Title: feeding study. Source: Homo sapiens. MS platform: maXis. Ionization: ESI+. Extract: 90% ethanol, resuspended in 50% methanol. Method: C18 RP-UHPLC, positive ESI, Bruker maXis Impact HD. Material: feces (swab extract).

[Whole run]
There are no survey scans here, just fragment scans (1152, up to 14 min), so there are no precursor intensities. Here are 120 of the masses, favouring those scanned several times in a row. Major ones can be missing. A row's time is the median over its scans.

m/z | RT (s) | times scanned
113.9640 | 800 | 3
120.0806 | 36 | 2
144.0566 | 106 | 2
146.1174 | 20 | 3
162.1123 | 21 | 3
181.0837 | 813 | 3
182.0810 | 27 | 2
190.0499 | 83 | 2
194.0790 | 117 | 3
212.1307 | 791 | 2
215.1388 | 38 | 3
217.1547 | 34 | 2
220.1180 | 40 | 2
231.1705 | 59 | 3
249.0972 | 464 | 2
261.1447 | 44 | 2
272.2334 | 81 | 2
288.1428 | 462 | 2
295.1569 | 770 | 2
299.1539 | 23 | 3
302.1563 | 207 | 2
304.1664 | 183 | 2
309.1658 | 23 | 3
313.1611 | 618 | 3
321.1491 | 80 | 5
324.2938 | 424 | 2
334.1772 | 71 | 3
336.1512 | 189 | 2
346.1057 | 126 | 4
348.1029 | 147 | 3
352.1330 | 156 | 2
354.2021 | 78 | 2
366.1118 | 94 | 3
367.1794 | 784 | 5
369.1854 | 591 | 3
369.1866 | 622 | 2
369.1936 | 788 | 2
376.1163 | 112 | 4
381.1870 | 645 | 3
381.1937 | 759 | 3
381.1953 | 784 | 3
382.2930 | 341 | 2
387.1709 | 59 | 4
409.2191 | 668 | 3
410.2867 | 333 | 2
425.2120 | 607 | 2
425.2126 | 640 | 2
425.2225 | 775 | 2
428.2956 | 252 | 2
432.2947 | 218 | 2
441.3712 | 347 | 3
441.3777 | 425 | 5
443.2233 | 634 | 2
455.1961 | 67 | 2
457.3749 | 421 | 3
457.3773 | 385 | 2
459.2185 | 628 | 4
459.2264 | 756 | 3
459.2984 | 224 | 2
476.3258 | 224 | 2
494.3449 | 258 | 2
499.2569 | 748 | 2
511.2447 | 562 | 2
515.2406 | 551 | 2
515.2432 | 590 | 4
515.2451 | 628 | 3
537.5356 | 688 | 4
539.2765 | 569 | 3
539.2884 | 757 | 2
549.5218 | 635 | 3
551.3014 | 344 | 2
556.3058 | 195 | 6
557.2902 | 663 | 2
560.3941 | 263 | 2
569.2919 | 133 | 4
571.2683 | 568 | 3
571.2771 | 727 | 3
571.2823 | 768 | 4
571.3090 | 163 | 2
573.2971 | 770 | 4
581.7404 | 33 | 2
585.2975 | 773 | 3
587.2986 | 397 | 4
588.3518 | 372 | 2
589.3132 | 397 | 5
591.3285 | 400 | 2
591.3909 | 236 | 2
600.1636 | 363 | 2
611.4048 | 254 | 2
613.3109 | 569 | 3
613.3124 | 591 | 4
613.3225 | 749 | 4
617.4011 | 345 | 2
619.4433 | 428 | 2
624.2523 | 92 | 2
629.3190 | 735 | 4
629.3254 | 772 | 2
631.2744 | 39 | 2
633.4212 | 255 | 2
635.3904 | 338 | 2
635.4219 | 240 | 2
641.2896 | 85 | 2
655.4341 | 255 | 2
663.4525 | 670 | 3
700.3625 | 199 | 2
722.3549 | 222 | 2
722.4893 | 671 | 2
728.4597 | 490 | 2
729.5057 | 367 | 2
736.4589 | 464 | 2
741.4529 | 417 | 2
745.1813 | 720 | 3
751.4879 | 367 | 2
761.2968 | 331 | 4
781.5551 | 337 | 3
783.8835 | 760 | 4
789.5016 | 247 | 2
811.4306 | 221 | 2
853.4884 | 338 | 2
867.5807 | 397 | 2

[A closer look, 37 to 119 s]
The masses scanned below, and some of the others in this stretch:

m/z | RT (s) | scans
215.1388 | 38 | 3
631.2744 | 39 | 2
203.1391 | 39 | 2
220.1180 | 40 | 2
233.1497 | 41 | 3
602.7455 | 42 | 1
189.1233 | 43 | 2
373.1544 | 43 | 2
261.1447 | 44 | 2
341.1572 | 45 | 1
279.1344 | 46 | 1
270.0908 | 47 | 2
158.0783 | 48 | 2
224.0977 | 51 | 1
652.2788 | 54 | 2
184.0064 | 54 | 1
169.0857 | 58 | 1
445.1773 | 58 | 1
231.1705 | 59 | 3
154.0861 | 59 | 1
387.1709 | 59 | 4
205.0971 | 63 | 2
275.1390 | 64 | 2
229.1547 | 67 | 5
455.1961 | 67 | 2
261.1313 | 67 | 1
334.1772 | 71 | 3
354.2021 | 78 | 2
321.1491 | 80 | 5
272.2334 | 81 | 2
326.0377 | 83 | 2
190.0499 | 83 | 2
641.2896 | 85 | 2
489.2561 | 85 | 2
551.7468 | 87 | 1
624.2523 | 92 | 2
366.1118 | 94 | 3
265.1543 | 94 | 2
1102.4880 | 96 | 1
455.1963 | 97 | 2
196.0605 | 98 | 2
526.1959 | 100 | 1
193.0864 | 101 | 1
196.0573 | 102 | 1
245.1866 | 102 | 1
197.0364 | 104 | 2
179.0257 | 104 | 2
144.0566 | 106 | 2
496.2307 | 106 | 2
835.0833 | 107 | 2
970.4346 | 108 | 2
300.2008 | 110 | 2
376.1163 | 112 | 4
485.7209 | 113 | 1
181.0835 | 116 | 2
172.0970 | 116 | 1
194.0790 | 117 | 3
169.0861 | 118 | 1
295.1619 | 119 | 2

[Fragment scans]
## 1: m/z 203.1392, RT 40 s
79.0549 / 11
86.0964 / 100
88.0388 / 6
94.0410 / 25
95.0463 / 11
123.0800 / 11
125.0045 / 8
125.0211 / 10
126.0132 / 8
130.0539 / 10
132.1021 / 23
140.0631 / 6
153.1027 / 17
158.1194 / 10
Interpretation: C9H19N2O3+; most likely C9H18N2O3 as [M+H]+. No structure assigned.
Possible structures for C9H18N2O3 [M+H]+ (probability):
- 5% Ala-Ile, CCC(C)C(NC(=O)C(C)N)C(=O)O
- 5% Leu-ala, CC(C)CC(N)C(=O)NC(C)C(=O)O
- 4% H-Beta-Ala-Leu-OH, CC(C)CC(NC(=O)CCN)C(=O)O
- 86% none of these
Peaks:
- m/z 79.0549 C6H7+
- m/z 86.0964 C5H12N+ loss of C4H7NO3
- m/z 88.0388 C3H6NO2+ loss of C6H13NO
- m/z 123.0800 C8H11O+
- m/z 132.1021 C6H14NO2+ loss of C3H5NO
- m/z 153.1027 C8H13N2O+

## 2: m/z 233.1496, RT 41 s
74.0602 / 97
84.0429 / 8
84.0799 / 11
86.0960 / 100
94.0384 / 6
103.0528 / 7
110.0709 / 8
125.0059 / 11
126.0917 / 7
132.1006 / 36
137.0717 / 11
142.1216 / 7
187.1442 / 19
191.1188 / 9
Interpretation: Tentatively Threonylleucine, CC(C)CC(NC(=O)C(N)C(C)O)C(=O)O or a related isomer (C10H20N2O4, [M+H]+). Class: Carboxylic acids and derivatives.
Possible structures for C10H20N2O4 [M+H]+ (probability):
- 48% Threonylleucine, CC(C)CC(NC(=O)C(N)C(C)O)C(=O)O
- 7% Thr-Ile, CCC(C)C(NC(=O)C(N)C(C)O)C(=O)O
- 45% none of these
Peaks:
- m/z 74.0602 C3H8NO+ loss of C7H13NO3
- m/z 84.0429 C4H6NO+ loss of C6H15NO3
- m/z 84.0799 C5H10N+ loss of C5H11NO4
- m/z 86.0960 C5H12N+ loss of C5H9NO4
- m/z 103.0528 C8H7+
- m/z 126.0917 C7H12NO+ loss of C3H9NO3
- m/z 132.1006 C6H14NO2+ loss of C4H7NO2
- m/z 137.0717 C7H9N2O+
- m/z 142.1216 C8H16NO+ loss of C2H5NO3
- m/z 187.1442 C9H19N2O2+ loss of CH2O2

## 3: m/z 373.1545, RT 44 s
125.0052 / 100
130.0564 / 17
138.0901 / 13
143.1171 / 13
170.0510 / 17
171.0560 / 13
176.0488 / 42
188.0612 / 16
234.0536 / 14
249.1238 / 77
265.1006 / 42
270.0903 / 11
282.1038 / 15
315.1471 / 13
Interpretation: Ion formula probably C14H26N2NaO8+. This ion alone may not settle the call.
Peaks:
- m/z 143.1171 C7H15N2O+
- m/z 171.0560 C10H7N2O+
- m/z 249.1238 C13H17N2O3+

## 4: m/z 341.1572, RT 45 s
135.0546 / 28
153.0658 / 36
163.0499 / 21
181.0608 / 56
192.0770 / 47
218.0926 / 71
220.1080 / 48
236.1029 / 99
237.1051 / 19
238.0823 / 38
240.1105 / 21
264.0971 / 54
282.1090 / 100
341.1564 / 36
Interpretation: Unknown.

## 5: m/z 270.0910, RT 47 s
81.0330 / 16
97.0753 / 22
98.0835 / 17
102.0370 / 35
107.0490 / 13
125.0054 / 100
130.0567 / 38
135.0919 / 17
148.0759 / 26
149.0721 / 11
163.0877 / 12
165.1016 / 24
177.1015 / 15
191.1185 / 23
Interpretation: Ion formula probably C11H16N3O3S+.
Peaks:
- m/z 81.0330 C5H5O+ loss of C6H11N3O2S
- m/z 97.0753 C5H9N2+ loss of C6H7NO3S
- m/z 102.0370 C4H8NS+ loss of C7H8N2O3
- m/z 107.0490 C7H7O+ loss of C4H9N3O2S
- m/z 125.0054 C6H5OS+ loss of C5H11N3O2
- m/z 135.0919 C8H11N2+ loss of C3H5NO3S
- m/z 148.0759 C9H10NO+ loss of C2H6N2O2S
- m/z 149.0721 C8H9N2O+ loss of C3H7NO2S
- m/z 163.0877 C9H11N2O+ loss of C2H5NO2S
- m/z 165.1016 C9H13N2O+ loss of C2H3NO2S
- m/z 177.1015 C10H13N2O+ loss of CH3NO2S
- m/z 191.1185 C11H15N2O+ loss of HNO2S

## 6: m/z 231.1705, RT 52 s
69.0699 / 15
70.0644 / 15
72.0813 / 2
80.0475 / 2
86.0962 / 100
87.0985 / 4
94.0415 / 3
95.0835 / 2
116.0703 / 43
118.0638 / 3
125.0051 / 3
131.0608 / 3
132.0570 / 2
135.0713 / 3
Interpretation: Tentatively H-Ile-Val-OH, CCC(C)C(N)C(=O)NC(C(=O)O)C(C)C or a related isomer (C11H22N2O3, [M+H]+). Class: Carboxylic acids and derivatives.
Possible structures for C11H22N2O3 [M+H]+ (probability):
- 11% H-Ile-Val-OH, CCC(C)C(N)C(=O)NC(C(=O)O)C(C)C
- 9% Leucylvaline, CC(C)CC(N)C(=O)NC(C(=O)O)C(C)C
- 80% none of these
Peaks:
- m/z 69.0699 C5H9+ loss of C6H14N2O3
- m/z 70.0644 C4H8N+ loss of C7H15NO3
- m/z 86.0962 C5H12N+ loss of C6H11NO3
- m/z 116.0703 C5H10NO2+ loss of C6H13NO

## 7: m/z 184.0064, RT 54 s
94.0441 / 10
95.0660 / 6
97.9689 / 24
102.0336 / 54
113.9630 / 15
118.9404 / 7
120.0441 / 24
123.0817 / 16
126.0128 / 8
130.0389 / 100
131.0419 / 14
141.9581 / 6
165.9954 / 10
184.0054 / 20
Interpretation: Composition C7H6NO3S+; not identified further.

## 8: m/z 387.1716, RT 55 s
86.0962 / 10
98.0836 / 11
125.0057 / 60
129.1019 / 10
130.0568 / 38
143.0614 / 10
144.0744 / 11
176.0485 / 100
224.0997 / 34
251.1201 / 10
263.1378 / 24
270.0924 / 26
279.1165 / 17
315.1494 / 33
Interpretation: By mass alone: 86.0962 C5H12N+.

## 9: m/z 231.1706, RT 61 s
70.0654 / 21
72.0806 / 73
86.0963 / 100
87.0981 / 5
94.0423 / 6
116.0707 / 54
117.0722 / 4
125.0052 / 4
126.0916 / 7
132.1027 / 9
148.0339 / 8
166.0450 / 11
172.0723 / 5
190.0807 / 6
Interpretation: Tentatively H-Ile-Val-OH, CCC(C)C(N)C(=O)NC(C(=O)O)C(C)C or a related isomer (C11H22N2O3, [M+H]+). Class: Carboxylic acids and derivatives.
Possible structures for C11H22N2O3 [M+H]+ (probability):
- 11% H-Ile-Val-OH, CCC(C)C(N)C(=O)NC(C(=O)O)C(C)C
- 9% Leucylvaline, CC(C)CC(N)C(=O)NC(C(=O)O)C(C)C
- 80% none of these
Peaks:
- m/z 70.0654 C4H8N+ loss of C7H15NO3
- m/z 72.0806 C4H10N+ loss of C7H13NO3
- m/z 86.0963 C5H12N+ loss of C6H11NO3
- m/z 116.0707 C5H10NO2+ loss of C6H13NO
- m/z 126.0916 C7H12NO+ loss of C4H11NO2
- m/z 132.1027 C6H14NO2+ loss of C5H9NO

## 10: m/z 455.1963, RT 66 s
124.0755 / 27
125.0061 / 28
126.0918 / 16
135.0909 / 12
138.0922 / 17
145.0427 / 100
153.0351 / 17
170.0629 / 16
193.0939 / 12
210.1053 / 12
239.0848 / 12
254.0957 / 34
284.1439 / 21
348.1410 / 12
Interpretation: Ion formula probably C20H31N4O6S+.
Peaks:
- m/z 124.0755 C7H10NO+
- m/z 126.0918 C7H12NO+
- m/z 135.0909 C8H11N2+
- m/z 138.0922 C8H12NO+
- m/z 145.0427 C5H9N2OS+
- m/z 170.0629 C8H12NOS+
- m/z 193.0939 C5H13N4O4+
- m/z 210.1053 C10H16N3S+
- m/z 254.0957 C11H16N3O2S+

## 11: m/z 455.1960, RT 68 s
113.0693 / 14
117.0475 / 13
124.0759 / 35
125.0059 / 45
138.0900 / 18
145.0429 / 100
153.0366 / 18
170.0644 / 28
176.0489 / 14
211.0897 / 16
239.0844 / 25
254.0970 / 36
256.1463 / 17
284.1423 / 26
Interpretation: Ion formula probably C20H31N4O6S+.
Peaks:
- m/z 113.0693 C5H9N2O+
- m/z 117.0475 C4H9N2S+
- m/z 124.0759 C7H10NO+
- m/z 138.0900 C8H12NO+
- m/z 145.0429 C5H9N2OS+
- m/z 153.0366 C8H9OS+
- m/z 254.0970 C11H16N3O2S+
- m/z 284.1423 C13H22N3O2S+ loss of C7H9NO4

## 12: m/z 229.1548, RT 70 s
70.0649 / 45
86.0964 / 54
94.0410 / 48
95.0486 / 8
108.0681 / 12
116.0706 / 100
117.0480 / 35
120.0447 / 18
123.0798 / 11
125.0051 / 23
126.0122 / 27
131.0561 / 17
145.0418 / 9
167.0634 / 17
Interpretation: C11H21N2O3+; most likely C11H20N2O3 as [M+H]+. No structure assigned. Class: Carboxylic acids and derivatives.
Possible structures for C11H20N2O3 [M+H]+ (probability):
- 15% Leucylproline, CC(C)CC(N)C(=O)N1CCCC1C(=O)O
- 6% H-Ile-Pro-OH, CCC(C)C(N)C(=O)N1CCCC1C(=O)O
- 79% none of these
Peaks:
- m/z 70.0649 C4H8N+ loss of C7H13NO3
- m/z 86.0964 C5H12N+ loss of C6H9NO3
- m/z 95.0486 C6H7O+ loss of C5H14N2O2
- m/z 116.0706 C5H10NO2+ loss of C6H11NO
- m/z 120.0447 C7H6NO+
- m/z 123.0798 C8H11O+ loss of C3H10N2O2

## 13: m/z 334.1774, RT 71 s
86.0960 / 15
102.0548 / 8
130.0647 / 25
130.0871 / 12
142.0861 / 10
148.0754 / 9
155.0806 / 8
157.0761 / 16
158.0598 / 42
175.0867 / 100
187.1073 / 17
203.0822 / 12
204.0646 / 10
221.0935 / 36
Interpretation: C17H24N3O4+; most likely C17H23N3O4 as [M+H]+. No structure assigned. Class: Carboxylic acids and derivatives.
Possible structures for C17H23N3O4 [M+H]+ (probability):
- 11% CC(C)CC(NC(=O)C(N)CC1C(=O)Nc2ccccc21)C(=O)O
- 4% CC(C)CC(N)C(=O)NC(CC1C(=O)Nc2ccccc21)C(=O)O (in silico)
- 85% none of these
Peaks:
- m/z 86.0960 C5H12N+
- m/z 102.0548 C4H8NO2+
- m/z 130.0647 C9H8N+
- m/z 130.0871 C6H12NO2+
- m/z 142.0861 C7H12NO2+ loss of C10H12N2O2
- m/z 148.0754 C9H10NO+ loss of C8H14N2O3
- m/z 155.0806 C7H11N2O2+ loss of C10H13NO2
- m/z 157.0761 C10H9N2+ loss of C7H15NO4
- m/z 158.0598 C10H8NO+ loss of C7H16N2O3
- m/z 175.0867 C10H11N2O+ loss of C7H13NO3
- m/z 187.1073 C8H15N2O3+ loss of C9H9NO
- m/z 203.0822 C11H11N2O2+ loss of C6H13NO2
- m/z 204.0646 C11H10NO3+ loss of C6H14N2O

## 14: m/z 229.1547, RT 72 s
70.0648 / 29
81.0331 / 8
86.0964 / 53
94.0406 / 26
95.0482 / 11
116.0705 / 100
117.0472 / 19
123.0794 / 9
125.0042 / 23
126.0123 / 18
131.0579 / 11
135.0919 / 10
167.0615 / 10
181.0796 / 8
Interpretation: C11H21N2O3+; most likely C11H20N2O3 as [M+H]+. No structure assigned. Class: Carboxylic acids and derivatives.
Possible structures for C11H20N2O3 [M+H]+ (probability):
- 15% Leucylproline, CC(C)CC(N)C(=O)N1CCCC1C(=O)O
- 13% H-Ile-Pro-OH, CCC(C)C(N)C(=O)N1CCCC1C(=O)O
- 72% none of these
Peaks:
- m/z 70.0648 C4H8N+ loss of C7H13NO3
- m/z 81.0331 C5H5O+ loss of C6H16N2O2
- m/z 86.0964 C5H12N+ loss of C6H9NO3
- m/z 95.0482 C6H7O+ loss of C5H14N2O2
- m/z 116.0705 C5H10NO2+ loss of C6H11NO
- m/z 123.0794 C8H11O+ loss of C3H10N2O2
- m/z 135.0919 C8H11N2+

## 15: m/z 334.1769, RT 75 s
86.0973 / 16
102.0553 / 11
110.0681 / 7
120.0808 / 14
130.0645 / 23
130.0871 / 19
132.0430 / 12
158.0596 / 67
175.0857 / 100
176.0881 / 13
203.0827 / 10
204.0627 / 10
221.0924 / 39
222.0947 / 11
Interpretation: C17H24N3O4+; most likely C17H23N3O4 as [M+H]+. No structure assigned. Class: Carboxylic acids and derivatives.
Possible structures for C17H23N3O4 [M+H]+ (probability):
- 11% CC(C)CC(NC(=O)C(N)CC1C(=O)Nc2ccccc21)C(=O)O
- 4% CC(C)CC(N)C(=O)NC(CC1C(=O)Nc2ccccc21)C(=O)O (in silico)
- 85% none of these
Peaks:
- m/z 86.0973 C5H12N+
- m/z 102.0553 C4H8NO2+
- m/z 120.0808 C8H10N+
- m/z 130.0645 C9H8N+
- m/z 130.0871 C6H12NO2+
- m/z 132.0430 C8H6NO+
- m/z 158.0596 C10H8NO+ loss of C7H16N2O3
- m/z 175.0857 C10H11N2O+ loss of C7H13NO3
- m/z 203.0827 C11H11N2O2+ loss of C6H13NO2
- m/z 204.0627 C11H10NO3+ loss of C6H14N2O
- m/z 221.0924 C11H13N2O3+ loss of C6H11NO

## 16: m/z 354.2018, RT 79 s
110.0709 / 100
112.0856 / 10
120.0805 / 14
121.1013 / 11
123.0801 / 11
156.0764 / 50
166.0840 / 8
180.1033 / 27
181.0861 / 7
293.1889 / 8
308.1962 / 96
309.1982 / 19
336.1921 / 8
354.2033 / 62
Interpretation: Ion formula probably C17H28N3O5+. Class: Carboxylic acids and derivatives.
Possible structures for C17H27N3O5 [M+H]+ (probability):
- 12% O=C(O)CCCCCCCCCC(=O)NC(Cc1cnc[nH]1)C(=O)O (in silico)
- 10% CCCCCC1OC(O)CC1n1cnc(CC(NC(C)=O)C(=O)O)c1
- 78% none of these
Peaks:
- m/z 110.0709 C5H8N3+
- m/z 112.0856 C5H10N3+
- m/z 120.0805 C8H10N+
- m/z 121.1013 C9H13+
- m/z 123.0801 C8H11O+
- m/z 156.0764 C6H10N3O2+ loss of C11H18O3
- m/z 180.1033 C10H14NO2+ loss of C7H14N2O3
- m/z 181.0861 C10H13O3+ loss of C7H15N3O2
- m/z 293.1889 C16H25N2O3+ loss of CH3NO2
- m/z 308.1962 C16H26N3O3+ loss of CH2O2
- m/z 336.1921 C17H26N3O4+ loss of H2O
- m/z 354.2033 C17H28N3O5+ precursor

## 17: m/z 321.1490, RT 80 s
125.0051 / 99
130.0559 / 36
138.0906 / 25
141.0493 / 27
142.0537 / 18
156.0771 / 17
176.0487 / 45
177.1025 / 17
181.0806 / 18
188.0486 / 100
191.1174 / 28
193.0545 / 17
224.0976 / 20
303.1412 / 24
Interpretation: Tentative formulas, best first: C13H25N2O5S+, score 0.34.

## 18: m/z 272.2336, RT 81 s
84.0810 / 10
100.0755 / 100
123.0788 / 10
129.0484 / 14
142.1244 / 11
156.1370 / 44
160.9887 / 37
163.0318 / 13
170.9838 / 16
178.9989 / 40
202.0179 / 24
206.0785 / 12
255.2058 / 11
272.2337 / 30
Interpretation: Mass differences fit NH3 to 255.2058. By mass alone: 84.0810 C5H10N+.

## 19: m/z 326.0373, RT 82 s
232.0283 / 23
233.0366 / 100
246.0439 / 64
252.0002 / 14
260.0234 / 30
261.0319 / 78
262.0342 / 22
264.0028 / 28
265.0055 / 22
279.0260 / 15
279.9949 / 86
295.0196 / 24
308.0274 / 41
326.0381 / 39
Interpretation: Likely Urothion, CSc1c(C(O)CO)sc2nc3nc(N)[nH]c(=O)c3nc12 (C11H11N5O3S2, [M+H]+).
Possible structures for C11H11N5O3S2 [M+H]+ (probability):
- 77% Urothion, CSc1c(C(O)CO)sc2nc3nc(N)[nH]c(=O)c3nc12
- 23% none of these
Peaks:
- m/z 232.0283 C9H6N5OS+ loss of C2H6O2S
- m/z 246.0439 C10H8N5OS+ loss of CH4O2S
- m/z 252.0002 C8H6N5OS2+ loss of C3H6O2
- m/z 260.0234 C10H6N5O2S+
- m/z 264.0028 C9H6N5OS2+ (piece *c1sc2nc3nc(N)[nH]c(=O)c3nc2c1SC)
- m/z 279.9949 C9H6N5O2S2+ loss of C2H6O
- m/z 308.0274 C11H10N5O2S2+ loss of H2O
- m/z 326.0381 C11H12N5O3S2+ precursor

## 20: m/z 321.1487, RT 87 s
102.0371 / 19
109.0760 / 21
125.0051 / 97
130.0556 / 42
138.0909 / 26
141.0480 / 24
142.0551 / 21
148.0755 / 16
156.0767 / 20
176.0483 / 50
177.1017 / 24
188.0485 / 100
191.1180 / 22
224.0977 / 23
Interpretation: Tentative formulas, best first: C13H25N2O5S+, score 0.33.

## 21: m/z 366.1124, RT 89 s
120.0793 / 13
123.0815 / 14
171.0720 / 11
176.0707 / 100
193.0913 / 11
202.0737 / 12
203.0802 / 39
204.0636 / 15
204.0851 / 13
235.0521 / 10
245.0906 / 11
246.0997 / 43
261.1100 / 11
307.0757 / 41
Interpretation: Ion formula probably C16H20N3O5S+. A better scan would help confirm this.
Possible structures for C16H19N3O5S [M+H]+ (probability):
- 20% cefroxadine, COC1=C(C(=O)O)N2C(=O)C(NC(=O)C(N)C3=CCC=CC3)C2SC1
- 80% none of these
Peaks:
- m/z 120.0793 C8H10N+
- m/z 123.0815 C8H11O+
- m/z 176.0707 C10H10NO2+ loss of C6H10N2O3S
- m/z 203.0802 C11H11N2O2+ loss of C5H9NO3S
- m/z 245.0906 C13H13N2O3+ loss of C3H7NO2S
- m/z 261.1100 C15H17O4+ loss of CH3N3OS
- m/z 307.0757 C14H15N2O4S+ loss of C2H5NO

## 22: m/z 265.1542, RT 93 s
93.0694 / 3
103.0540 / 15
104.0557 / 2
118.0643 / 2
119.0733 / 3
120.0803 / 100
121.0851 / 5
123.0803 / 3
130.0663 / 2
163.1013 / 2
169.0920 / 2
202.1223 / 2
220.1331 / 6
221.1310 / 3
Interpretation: Likely Phenylalanylvaline, CC(C)C(NC(=O)C(N)Cc1ccccc1)C(=O)O or a close isomer (C14H20N2O3, [M+H]+). Class: Carboxylic acids and derivatives.
Peaks:
- m/z 103.0540 C8H7+ loss of C6H14N2O3
- m/z 120.0803 C8H10N+ loss of C6H11NO3
- m/z 220.1331 C13H18NO2+ loss of CH3NO

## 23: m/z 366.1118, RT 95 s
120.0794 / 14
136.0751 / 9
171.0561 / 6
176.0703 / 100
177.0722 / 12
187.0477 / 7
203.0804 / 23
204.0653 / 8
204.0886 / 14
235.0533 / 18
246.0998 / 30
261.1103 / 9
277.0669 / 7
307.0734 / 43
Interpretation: Ion formula probably C16H20N3O5S+.
Possible structures for C16H19N3O5S [M+H]+ (probability):
- 27% cefroxadine, COC1=C(C(=O)O)N2C(=O)C(NC(=O)C(N)C3=CCC=CC3)C2SC1
- 73% none of these
Peaks:
- m/z 120.0794 C8H10N+
- m/z 136.0751 C8H10NO+
- m/z 171.0561 C10H7N2O+ loss of C6H13NO4S
- m/z 176.0703 C10H10NO2+ loss of C6H10N2O3S
- m/z 203.0804 C11H11N2O2+ loss of C5H9NO3S
- m/z 204.0653 C11H10NO3+ loss of C5H10N2O2S
- m/z 235.0533 C11H11N2O2S+ loss of C5H9NO3
- m/z 261.1103 C15H17O4+ loss of CH3N3OS
- m/z 307.0734 C14H15N2O4S+ loss of C2H5NO

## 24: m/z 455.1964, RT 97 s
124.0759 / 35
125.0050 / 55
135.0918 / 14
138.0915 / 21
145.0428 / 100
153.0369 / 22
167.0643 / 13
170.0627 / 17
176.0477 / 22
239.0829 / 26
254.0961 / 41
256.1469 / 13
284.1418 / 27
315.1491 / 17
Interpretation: Ion formula probably C20H31N4O6S+.
Peaks:
- m/z 124.0759 C7H10NO+
- m/z 125.0050 C6H5OS+
- m/z 135.0918 C8H11N2+
- m/z 138.0915 C8H12NO+
- m/z 145.0428 C5H9N2OS+
- m/z 153.0369 C8H9OS+
- m/z 170.0627 C8H12NOS+
- m/z 254.0961 C11H16N3O2S+

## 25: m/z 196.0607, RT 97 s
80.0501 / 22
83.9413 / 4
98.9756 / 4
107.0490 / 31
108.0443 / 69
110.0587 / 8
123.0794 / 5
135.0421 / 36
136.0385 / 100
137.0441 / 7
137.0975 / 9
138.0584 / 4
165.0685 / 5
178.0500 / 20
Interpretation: Likely N-Acetyl Mesalazine, CC(=O)Nc1ccc(O)c(C(=O)O)c1 (C9H9NO4, [M+H]+). Class: Benzene and substituted derivatives.
Possible structures for C9H9NO4 [M+H]+ (probability):
- 82% N-Acetyl Mesalazine, CC(=O)Nc1ccc(O)c(C(=O)O)c1
- 18% none of these
Peaks:
- m/z 80.0501 C5H6N+ loss of C4H4O4
- m/z 107.0490 C7H7O+ loss of C2H3NO3
- m/z 108.0443 C6H6NO+ loss of C3H4O3
- m/z 110.0587 C6H8NO+ loss of C3H2O3
- m/z 135.0421 C8H7O2+ loss of CH3NO2
- m/z 136.0385 C7H6NO2+ loss of C2H4O2
- m/z 178.0500 C9H8NO3+ loss of H2O

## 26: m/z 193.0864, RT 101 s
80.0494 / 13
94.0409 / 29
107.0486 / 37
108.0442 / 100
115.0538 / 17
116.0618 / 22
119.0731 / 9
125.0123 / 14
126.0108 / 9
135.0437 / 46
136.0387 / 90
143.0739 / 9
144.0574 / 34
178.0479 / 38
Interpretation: Ion formula probably C11H13O3+. Much of the strong signal is not assigned to this ion.

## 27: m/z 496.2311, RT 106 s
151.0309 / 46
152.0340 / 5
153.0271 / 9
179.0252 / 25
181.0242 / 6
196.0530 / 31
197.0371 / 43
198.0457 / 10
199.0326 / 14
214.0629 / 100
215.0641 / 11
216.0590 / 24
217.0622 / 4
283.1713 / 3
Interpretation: Tentative formulas, best first: C21H39NO10P+, score 0.13.

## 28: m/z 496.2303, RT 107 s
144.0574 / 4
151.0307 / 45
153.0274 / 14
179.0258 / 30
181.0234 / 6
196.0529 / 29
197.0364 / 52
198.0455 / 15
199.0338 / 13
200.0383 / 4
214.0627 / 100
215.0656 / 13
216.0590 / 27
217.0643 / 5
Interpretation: Tentative formulas, best first: C21H39NO10P+, score 0.10.

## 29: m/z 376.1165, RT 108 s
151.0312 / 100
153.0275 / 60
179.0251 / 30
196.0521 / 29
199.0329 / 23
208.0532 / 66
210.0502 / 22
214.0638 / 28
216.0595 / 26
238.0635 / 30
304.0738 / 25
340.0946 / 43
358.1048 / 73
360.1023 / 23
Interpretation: C16H23ClNO7+; most likely C16H22ClNO7 as [M+H]+. No structure assigned.
Peaks:
- m/z 151.0312 C9H8Cl+
- m/z 179.0251 C10H8ClO+ loss of C6H15NO6
- m/z 196.0521 C10H11ClNO+ loss of C6H12O6
- m/z 199.0329 C13H8Cl+
- m/z 208.0532 C11H11ClNO+ loss of C5H12O6
- m/z 210.0502 C7H13ClNO4+ loss of C9H10O3
- m/z 214.0638 C10H13ClNO2+ loss of C6H10O5
- m/z 216.0595 C13H11ClN+
- m/z 238.0635 C12H13ClNO2+ loss of C4H10O5
- m/z 304.0738 C16H15ClNO3+
- m/z 340.0946 C16H19ClNO5+ loss of 2 H2O
- m/z 358.1048 C16H21ClNO6+ loss of H2O

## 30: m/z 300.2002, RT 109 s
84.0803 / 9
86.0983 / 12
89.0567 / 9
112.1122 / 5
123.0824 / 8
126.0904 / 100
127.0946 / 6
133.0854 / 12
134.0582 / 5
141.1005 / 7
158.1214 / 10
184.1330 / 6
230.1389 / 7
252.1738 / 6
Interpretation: By mass alone: 112.1122 C7H14N+, 84.0803 C5H10N+. Tentative formulas, best first: C16H30NO2S+, score 0.09.

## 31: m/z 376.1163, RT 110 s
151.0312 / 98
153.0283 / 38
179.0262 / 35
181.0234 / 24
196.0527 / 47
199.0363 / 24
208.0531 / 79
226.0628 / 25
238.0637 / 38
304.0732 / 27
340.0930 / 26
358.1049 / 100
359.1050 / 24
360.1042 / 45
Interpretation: C16H23ClNO7+; most likely C16H22ClNO7 as [M+H]+. No structure assigned.
Peaks:
- m/z 151.0312 C9H8Cl+
- m/z 179.0262 C10H8ClO+ loss of C6H15NO6
- m/z 196.0527 C10H11ClNO+ loss of C6H12O6
- m/z 208.0531 C11H11ClNO+ loss of C5H12O6
- m/z 226.0628 C11H13ClNO2+ loss of C5H10O5
- m/z 238.0637 C12H13ClNO2+ loss of C4H10O5
- m/z 304.0732 C16H15ClNO3+
- m/z 340.0930 C16H19ClNO5+ loss of 2 H2O
- m/z 358.1049 C16H21ClNO6+ loss of H2O

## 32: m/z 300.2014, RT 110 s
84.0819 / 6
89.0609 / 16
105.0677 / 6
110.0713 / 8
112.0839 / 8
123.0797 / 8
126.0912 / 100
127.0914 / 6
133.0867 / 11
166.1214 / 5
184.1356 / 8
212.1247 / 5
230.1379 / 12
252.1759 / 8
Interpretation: By mass alone: 89.0609 C4H9O2+, 84.0819 C5H10N+. Often a marker: 89.0609 (polyethylene glycol unit); isomers are possible.

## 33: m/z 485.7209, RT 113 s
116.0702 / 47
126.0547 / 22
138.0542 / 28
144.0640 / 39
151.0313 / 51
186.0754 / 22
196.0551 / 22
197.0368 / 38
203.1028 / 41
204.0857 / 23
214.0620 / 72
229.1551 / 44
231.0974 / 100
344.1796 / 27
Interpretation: By mass alone: 116.0702 C5H10NO2+.

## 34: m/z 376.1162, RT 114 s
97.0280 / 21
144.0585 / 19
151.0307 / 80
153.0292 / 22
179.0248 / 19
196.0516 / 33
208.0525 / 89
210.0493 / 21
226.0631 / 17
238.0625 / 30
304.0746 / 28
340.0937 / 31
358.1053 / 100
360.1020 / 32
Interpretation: C16H23ClNO7+; most likely C16H22ClNO7 as [M+H]+. No structure assigned.
Peaks:
- m/z 97.0280 C5H5O2+
- m/z 144.0585 C7H11ClN+
- m/z 151.0307 C9H8Cl+
- m/z 153.0292 C5H10ClO3+
- m/z 179.0248 C10H8ClO+ loss of C6H15NO6
- m/z 196.0516 C10H11ClNO+ loss of C6H12O6
- m/z 208.0525 C11H11ClNO+ loss of C5H12O6
- m/z 226.0631 C11H13ClNO2+ loss of C5H10O5
- m/z 238.0625 C12H13ClNO2+ loss of C4H10O5
- m/z 304.0746 C16H15ClNO3+
- m/z 340.0937 C16H19ClNO5+ loss of 2 H2O
- m/z 358.1053 C16H21ClNO6+ loss of H2O

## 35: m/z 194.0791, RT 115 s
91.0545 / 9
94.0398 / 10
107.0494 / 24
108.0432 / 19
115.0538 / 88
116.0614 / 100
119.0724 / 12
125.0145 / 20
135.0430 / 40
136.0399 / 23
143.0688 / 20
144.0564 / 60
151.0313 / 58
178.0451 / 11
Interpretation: Composition C8H13NNaO3+; not identified further. This ion alone may not settle the call. Much of the strong signal is not assigned to this ion.

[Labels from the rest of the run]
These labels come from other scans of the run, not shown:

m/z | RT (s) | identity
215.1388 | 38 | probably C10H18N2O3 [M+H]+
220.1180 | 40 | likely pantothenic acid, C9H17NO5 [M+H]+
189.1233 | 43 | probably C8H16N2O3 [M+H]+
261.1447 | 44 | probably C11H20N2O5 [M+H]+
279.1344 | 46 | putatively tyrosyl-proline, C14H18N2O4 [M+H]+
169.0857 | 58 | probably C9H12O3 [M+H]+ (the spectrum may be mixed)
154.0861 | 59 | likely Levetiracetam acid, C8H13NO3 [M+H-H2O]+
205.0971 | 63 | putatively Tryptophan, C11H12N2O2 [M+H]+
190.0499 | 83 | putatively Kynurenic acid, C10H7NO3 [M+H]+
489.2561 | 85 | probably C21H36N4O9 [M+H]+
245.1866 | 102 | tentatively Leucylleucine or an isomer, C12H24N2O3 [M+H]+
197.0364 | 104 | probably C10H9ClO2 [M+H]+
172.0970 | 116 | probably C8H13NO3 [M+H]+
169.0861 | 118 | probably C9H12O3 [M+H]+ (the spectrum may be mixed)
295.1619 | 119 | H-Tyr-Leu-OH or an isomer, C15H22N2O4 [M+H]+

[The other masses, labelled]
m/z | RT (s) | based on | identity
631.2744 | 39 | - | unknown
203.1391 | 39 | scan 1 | probably C9H18N2O3 [M+H]+
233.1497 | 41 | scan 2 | tentatively Threonylleucine or an isomer, C10H20N2O4 [M+H]+
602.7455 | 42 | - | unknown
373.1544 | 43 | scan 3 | tentatively C14H26N2NaO8+
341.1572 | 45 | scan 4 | unknown
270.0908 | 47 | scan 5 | tentatively C11H16N3O3S+
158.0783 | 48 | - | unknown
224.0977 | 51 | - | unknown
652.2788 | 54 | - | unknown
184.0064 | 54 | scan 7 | probably C7H6NO3S+
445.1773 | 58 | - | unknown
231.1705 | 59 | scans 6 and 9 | tentatively H-Ile-Val-OH or an isomer, C11H22N2O3 [M+H]+
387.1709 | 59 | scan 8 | unknown
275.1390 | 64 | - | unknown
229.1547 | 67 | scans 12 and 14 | probably C11H20N2O3 [M+H]+
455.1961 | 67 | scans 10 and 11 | tentatively C20H31N4O6S+
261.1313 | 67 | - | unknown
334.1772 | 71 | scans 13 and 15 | probably C17H23N3O4 [M+H]+
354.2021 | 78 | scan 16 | tentatively C17H28N3O5+
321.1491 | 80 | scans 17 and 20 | unknown
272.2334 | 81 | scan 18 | unknown
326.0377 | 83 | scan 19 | likely Urothion, C11H11N5O3S2 [M+H]+
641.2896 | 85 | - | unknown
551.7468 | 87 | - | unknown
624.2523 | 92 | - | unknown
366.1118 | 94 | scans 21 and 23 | tentatively C16H20N3O5S+
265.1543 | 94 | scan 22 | likely Phenylalanylvaline or an isomer, C14H20N2O3 [M+H]+
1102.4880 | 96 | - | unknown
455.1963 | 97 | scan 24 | tentatively C20H31N4O6S+
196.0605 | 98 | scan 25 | likely N-Acetyl Mesalazine, C9H9NO4 [M+H]+
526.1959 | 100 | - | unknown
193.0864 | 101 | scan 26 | tentatively C11H13O3+ (the spectrum may be mixed)
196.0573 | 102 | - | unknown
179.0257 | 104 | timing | probably [M+H-H2O]+ of the molecule that gives 197.0364 (C10H9ClO2)
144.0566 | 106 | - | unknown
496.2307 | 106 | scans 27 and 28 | unknown
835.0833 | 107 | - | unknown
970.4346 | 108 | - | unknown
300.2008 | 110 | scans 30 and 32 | unknown
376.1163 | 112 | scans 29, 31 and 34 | probably C16H22ClNO7 [M+H]+
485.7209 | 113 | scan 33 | unknown
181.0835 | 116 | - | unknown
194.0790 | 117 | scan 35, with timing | probably [M+Na]+ of the molecule that gives 172.0970 (C8H13NO3)

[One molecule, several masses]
- At 104 s, 2 masses probably come from one molecule, C10H9ClO2: 197.0364 [M+H]+ and 179.0257 [M+H-H2O]+.
- At 116 s, 2 masses probably come from one molecule, C8H13NO3: 172.0970 [M+H]+ and 194.0790 [M+Na]+.